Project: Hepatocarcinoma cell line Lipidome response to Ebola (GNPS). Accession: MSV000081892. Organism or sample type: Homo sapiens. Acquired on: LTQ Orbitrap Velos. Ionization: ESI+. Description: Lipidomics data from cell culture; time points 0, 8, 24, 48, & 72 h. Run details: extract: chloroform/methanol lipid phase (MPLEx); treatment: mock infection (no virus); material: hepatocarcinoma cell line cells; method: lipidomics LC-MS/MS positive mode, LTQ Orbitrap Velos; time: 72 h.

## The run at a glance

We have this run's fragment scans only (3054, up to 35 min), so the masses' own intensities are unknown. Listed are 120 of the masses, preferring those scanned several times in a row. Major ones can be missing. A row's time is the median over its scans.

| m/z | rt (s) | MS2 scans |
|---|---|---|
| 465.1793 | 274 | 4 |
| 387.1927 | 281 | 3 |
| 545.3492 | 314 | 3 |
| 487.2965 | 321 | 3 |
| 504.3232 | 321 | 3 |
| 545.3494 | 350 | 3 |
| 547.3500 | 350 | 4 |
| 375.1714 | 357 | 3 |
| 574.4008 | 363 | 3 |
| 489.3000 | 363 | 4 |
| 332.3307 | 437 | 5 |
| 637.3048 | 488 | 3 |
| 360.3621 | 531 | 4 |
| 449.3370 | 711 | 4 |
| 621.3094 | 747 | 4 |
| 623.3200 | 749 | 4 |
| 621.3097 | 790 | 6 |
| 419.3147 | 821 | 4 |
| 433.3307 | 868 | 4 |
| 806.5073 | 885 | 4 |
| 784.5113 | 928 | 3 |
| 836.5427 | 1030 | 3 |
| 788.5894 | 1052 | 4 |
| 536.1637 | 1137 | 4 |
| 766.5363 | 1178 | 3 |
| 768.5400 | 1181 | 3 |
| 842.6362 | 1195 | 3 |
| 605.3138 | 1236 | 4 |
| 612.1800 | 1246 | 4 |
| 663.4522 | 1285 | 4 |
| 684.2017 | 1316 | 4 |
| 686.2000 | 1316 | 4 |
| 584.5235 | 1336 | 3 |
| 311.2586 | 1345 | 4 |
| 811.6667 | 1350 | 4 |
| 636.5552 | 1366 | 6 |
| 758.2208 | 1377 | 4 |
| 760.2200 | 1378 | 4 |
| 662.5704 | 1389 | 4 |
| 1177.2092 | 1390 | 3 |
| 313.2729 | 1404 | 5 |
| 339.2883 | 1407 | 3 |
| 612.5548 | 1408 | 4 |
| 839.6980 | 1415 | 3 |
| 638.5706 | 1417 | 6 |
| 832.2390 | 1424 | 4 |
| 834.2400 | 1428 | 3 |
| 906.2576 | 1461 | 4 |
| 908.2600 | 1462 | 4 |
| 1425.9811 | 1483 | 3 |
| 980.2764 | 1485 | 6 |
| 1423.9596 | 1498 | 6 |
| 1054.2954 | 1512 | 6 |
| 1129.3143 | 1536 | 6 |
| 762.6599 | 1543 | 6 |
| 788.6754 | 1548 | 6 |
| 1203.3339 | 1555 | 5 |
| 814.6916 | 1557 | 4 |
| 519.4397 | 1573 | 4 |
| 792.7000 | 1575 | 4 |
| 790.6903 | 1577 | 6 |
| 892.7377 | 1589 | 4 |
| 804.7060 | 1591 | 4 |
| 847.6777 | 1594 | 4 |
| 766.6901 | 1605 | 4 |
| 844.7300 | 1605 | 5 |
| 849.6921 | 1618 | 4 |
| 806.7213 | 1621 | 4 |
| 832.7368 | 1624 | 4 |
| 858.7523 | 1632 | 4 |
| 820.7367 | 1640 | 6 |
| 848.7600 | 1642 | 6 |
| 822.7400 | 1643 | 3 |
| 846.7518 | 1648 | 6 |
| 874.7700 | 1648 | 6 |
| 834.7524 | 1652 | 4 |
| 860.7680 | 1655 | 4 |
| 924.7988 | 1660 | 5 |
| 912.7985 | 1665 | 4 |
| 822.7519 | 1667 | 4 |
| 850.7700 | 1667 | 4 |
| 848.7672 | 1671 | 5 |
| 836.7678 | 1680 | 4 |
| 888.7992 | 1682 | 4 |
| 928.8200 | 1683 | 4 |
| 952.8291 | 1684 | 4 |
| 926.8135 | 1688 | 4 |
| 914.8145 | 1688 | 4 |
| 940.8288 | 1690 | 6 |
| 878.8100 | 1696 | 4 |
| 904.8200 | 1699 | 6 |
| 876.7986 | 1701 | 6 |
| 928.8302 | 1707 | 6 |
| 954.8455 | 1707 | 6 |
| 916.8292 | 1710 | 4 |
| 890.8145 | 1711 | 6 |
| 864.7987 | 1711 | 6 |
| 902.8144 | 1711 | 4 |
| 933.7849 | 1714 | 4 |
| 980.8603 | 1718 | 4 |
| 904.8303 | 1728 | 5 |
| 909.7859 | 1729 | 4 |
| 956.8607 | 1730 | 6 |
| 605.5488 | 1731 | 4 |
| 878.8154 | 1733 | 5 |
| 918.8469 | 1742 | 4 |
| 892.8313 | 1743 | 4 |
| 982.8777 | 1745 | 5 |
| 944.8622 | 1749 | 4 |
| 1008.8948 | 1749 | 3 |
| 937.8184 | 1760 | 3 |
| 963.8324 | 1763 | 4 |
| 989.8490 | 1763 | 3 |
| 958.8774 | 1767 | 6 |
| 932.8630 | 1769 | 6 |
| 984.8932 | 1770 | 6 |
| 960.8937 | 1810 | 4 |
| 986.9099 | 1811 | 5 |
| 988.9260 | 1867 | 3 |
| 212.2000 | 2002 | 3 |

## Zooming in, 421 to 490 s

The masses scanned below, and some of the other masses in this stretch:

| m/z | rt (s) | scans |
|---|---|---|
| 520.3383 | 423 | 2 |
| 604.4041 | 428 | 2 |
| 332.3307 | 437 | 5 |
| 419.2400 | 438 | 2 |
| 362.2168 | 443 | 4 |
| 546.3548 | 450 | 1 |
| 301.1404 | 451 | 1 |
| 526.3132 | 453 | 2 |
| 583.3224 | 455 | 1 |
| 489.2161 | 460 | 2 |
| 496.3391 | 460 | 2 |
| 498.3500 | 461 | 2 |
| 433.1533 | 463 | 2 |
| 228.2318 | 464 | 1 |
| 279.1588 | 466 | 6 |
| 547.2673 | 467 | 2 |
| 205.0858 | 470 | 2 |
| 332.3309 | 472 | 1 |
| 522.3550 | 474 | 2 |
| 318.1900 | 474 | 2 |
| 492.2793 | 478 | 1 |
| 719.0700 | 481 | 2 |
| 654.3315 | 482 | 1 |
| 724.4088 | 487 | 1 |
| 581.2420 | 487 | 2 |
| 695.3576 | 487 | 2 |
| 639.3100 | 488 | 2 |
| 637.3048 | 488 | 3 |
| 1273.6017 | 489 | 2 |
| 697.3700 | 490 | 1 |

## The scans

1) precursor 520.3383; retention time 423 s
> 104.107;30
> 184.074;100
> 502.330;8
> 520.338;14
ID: lysophosphatidylcholine; LPC 18:2; C26H50NO7P; [M+H]+.
Peaks:
  520.338 precursor
  502.330 C26H49NO6P+ (loss of H2O)
  184.074 C5H15NO4P+
  104.107 C5H14NO+

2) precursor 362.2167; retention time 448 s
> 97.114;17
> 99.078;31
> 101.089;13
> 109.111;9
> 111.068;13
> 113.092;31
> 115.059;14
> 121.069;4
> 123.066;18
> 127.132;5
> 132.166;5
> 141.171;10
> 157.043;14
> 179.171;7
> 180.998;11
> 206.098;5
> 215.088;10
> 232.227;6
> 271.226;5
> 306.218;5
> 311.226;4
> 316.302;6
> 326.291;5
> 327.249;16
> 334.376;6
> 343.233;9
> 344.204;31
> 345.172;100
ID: The ion is C17H32NO7+. A better scan would help confirm this. Some main peaks are unassigned, so the spectrum may be mixed.

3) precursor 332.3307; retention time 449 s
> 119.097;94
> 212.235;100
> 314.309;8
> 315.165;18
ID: The ion is C23H42N+. A better scan would help confirm this. Some main peaks are unassigned, so the spectrum may be mixed.

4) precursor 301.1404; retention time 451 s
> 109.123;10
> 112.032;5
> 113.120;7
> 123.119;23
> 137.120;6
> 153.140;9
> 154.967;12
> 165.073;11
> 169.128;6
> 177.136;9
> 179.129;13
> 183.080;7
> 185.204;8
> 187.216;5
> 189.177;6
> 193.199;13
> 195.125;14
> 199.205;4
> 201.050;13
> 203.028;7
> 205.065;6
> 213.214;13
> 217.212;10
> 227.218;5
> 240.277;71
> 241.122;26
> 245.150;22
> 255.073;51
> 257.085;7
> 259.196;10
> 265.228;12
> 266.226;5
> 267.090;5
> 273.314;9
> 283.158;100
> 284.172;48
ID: Tentative composition C16H22NaO4+. Some main peaks are unassigned, so the spectrum may be mixed.

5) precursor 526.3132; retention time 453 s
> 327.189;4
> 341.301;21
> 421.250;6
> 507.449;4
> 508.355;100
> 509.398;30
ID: Tentative composition C24H49NO9P+. Some main peaks are unassigned, so the spectrum may be mixed.

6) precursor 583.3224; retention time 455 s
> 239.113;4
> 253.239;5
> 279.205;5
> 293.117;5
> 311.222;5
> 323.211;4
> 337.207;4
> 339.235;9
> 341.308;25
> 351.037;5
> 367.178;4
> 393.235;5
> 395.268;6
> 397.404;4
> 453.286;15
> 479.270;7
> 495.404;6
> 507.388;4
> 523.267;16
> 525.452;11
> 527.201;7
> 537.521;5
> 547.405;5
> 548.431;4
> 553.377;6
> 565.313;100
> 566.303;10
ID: Tentative composition C32H48NaO8+. Confidence 0.76.
Peaks:
  565.313 C32H46NaO7+ (loss of H2O)
  523.267 C29H40NaO7+ (loss of C3H8O)
  453.286 C25H41O7+ (loss of C7H7NaO)
  311.222 C18H31O4+
  293.117 C19H17O3+
  239.113 C9H19O7+

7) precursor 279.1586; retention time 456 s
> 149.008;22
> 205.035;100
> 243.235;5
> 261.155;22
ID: The ion is C16H23O4+. A better scan would help confirm this. Some main peaks are unassigned, so the spectrum may be mixed.

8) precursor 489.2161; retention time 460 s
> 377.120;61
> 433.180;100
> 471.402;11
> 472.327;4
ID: Candidate ion formulas, none certain: C32H29N2O3+ 0.24. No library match.

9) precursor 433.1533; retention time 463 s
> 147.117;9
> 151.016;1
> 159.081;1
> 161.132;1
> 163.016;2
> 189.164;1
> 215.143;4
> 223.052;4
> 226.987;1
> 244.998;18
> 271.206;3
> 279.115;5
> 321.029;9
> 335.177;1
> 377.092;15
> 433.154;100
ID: Mass differences fit C4H8 to 377.092. Fragments with one fitting formula: 161.132 C12H17+, 147.117 C11H15+. Candidate ion formulas, none certain: C24H27NaO4P+ 0.12. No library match.

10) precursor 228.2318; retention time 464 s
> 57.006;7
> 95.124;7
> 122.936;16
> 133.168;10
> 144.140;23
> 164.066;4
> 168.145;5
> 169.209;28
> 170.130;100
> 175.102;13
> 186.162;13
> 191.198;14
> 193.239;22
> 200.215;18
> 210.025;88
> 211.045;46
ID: Tentative composition C14H30NO+. A better scan would help confirm this. Some main peaks are unassigned, so the spectrum may be mixed.

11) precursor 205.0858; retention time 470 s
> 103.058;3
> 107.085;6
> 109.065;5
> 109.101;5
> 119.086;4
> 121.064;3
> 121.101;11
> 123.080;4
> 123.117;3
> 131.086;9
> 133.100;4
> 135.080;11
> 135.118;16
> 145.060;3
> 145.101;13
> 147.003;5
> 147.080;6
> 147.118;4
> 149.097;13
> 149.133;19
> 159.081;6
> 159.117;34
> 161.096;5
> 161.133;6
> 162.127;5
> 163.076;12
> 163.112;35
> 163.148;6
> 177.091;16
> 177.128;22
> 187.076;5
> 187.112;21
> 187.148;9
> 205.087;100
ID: Tentative composition C12H13O3+. A better scan would help confirm this.

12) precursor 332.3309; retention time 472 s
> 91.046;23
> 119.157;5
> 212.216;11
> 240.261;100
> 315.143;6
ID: Tentative composition C23H42N+. A better scan would help confirm this.

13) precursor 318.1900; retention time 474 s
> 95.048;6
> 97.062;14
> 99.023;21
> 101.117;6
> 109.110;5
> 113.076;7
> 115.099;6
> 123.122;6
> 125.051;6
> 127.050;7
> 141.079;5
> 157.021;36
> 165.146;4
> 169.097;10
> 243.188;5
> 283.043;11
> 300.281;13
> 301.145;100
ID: The ion is C15H28NO6+. A better scan would help confirm this. Some main peaks are unassigned, so the spectrum may be mixed.

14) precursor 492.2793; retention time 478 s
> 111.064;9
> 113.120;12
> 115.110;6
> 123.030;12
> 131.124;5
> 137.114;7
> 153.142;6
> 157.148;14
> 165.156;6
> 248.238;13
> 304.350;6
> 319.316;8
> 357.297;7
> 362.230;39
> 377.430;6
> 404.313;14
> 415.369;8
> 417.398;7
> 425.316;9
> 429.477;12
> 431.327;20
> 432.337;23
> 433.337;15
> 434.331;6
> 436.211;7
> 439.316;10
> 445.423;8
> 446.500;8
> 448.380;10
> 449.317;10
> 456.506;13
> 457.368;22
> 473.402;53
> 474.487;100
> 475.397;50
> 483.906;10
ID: The ion is C23H42NO10+. A better scan would help confirm this. Some main peaks are unassigned, so the spectrum may be mixed.

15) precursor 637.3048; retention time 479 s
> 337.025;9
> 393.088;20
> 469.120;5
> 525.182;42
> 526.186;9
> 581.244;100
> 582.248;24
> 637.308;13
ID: Tentative composition C33H51O8P2+. Confidence 0.58.
Peaks:
  637.308 precursor
  581.244 C29H43O8P2+ (loss of C4H8)
  525.182 C25H35O8P2+ (loss of C8H16)
  469.120 C21H27O8P2+ (loss of C12H24)
  393.088 C15H23O8P2+
Ranked candidates for C33H50O8P2 [M+H]+:
  CC(C)(C)c1ccc(OP2(=O)OCC3(CO2)COP(=O)(Oc2ccc(C(C)(C)C)cc2C(C)(C)C)OC3)c(C(C)(C)C)c1, p=47%
  none of these, p=53%

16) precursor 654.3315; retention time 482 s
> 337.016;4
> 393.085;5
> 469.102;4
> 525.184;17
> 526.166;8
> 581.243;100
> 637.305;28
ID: Tentatively CC(C)(C)c1ccc(OP2(=O)OCC3(CO2)COP(=O)(Oc2ccc(C(C)(C)C)cc2C(C)(C)C)OC3)c(C(C)(C)C)c1 (C33H50O8P2, [M+NH4]+). A better scan would help confirm this. Confidence 0.60.
Peaks:
  637.305 C33H51O8P2+ (loss of NH3)
  581.243 C29H43O8P2+ (loss of C4H11N)
  393.085 C15H23O8P2+
Ranked candidates for C33H50O8P2 [M+NH4]+:
  CC(C)(C)c1ccc(OP2(=O)OCC3(CO2)COP(=O)(Oc2ccc(C(C)(C)C)cc2C(C)(C)C)OC3)c(C(C)(C)C)c1, p=60%
  none of these, p=40%

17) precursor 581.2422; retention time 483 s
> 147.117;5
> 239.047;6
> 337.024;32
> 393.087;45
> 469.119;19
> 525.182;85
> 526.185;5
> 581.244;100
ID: Mass differences fit C4H8 to 525.182. Fragments with one fitting formula: 147.117 C11H15+. No confident formula. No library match.

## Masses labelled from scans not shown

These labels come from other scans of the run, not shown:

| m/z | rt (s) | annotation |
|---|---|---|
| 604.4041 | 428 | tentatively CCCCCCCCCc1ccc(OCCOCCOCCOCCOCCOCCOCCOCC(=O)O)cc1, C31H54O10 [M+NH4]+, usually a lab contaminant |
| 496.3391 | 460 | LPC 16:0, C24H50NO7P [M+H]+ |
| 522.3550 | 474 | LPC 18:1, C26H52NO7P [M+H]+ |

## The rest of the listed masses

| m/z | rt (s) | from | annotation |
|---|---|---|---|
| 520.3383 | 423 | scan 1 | LPC 18:2, C26H50NO7P [M+H]+ |
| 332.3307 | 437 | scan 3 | probably C23H42N+ (the spectrum may be mixed) |
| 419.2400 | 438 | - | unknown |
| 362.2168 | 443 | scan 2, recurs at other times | probably C17H32NO7+ (the spectrum may be mixed) (perhaps background, or a peak's tail) |
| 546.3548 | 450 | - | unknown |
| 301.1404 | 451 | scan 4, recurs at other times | tentatively C16H22NaO4+ (the spectrum may be mixed) (perhaps background, or a peak's tail) |
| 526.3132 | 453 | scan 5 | tentatively C24H49NO9P+ (the spectrum may be mixed) |
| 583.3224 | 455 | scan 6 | tentatively C32H48NaO8+ |
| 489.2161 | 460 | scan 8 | unknown |
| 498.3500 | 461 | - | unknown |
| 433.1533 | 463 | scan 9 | unknown |
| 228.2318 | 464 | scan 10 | tentatively C14H30NO+ (the spectrum may be mixed) |
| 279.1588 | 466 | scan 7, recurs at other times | probably C16H23O4+ (the spectrum may be mixed) (perhaps background, or a peak's tail) |
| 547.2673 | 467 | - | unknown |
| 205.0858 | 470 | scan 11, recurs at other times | tentatively C12H13O3+ (perhaps background, or a peak's tail) |
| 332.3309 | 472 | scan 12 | tentatively C23H42N+ |
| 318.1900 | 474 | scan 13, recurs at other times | probably C15H28NO6+ (the spectrum may be mixed) (perhaps background, or a peak's tail) |
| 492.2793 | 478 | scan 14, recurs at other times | probably C23H42NO10+ (the spectrum may be mixed) (perhaps background, or a peak's tail) |
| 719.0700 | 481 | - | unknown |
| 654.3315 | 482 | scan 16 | tentatively CC(C)(C)c1ccc(OP2(=O)OCC3(CO2)COP(=O)(Oc2ccc(C(C)(C)C)cc2C(C)(C)C)OC3)c(C(C)(C)C)c1, C33H50O8P2 [M+NH4]+, usually a lab contaminant |
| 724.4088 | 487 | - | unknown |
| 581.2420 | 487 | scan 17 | unknown |
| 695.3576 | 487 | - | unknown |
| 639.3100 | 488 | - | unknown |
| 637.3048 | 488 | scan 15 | tentatively C33H51O8P2+ |
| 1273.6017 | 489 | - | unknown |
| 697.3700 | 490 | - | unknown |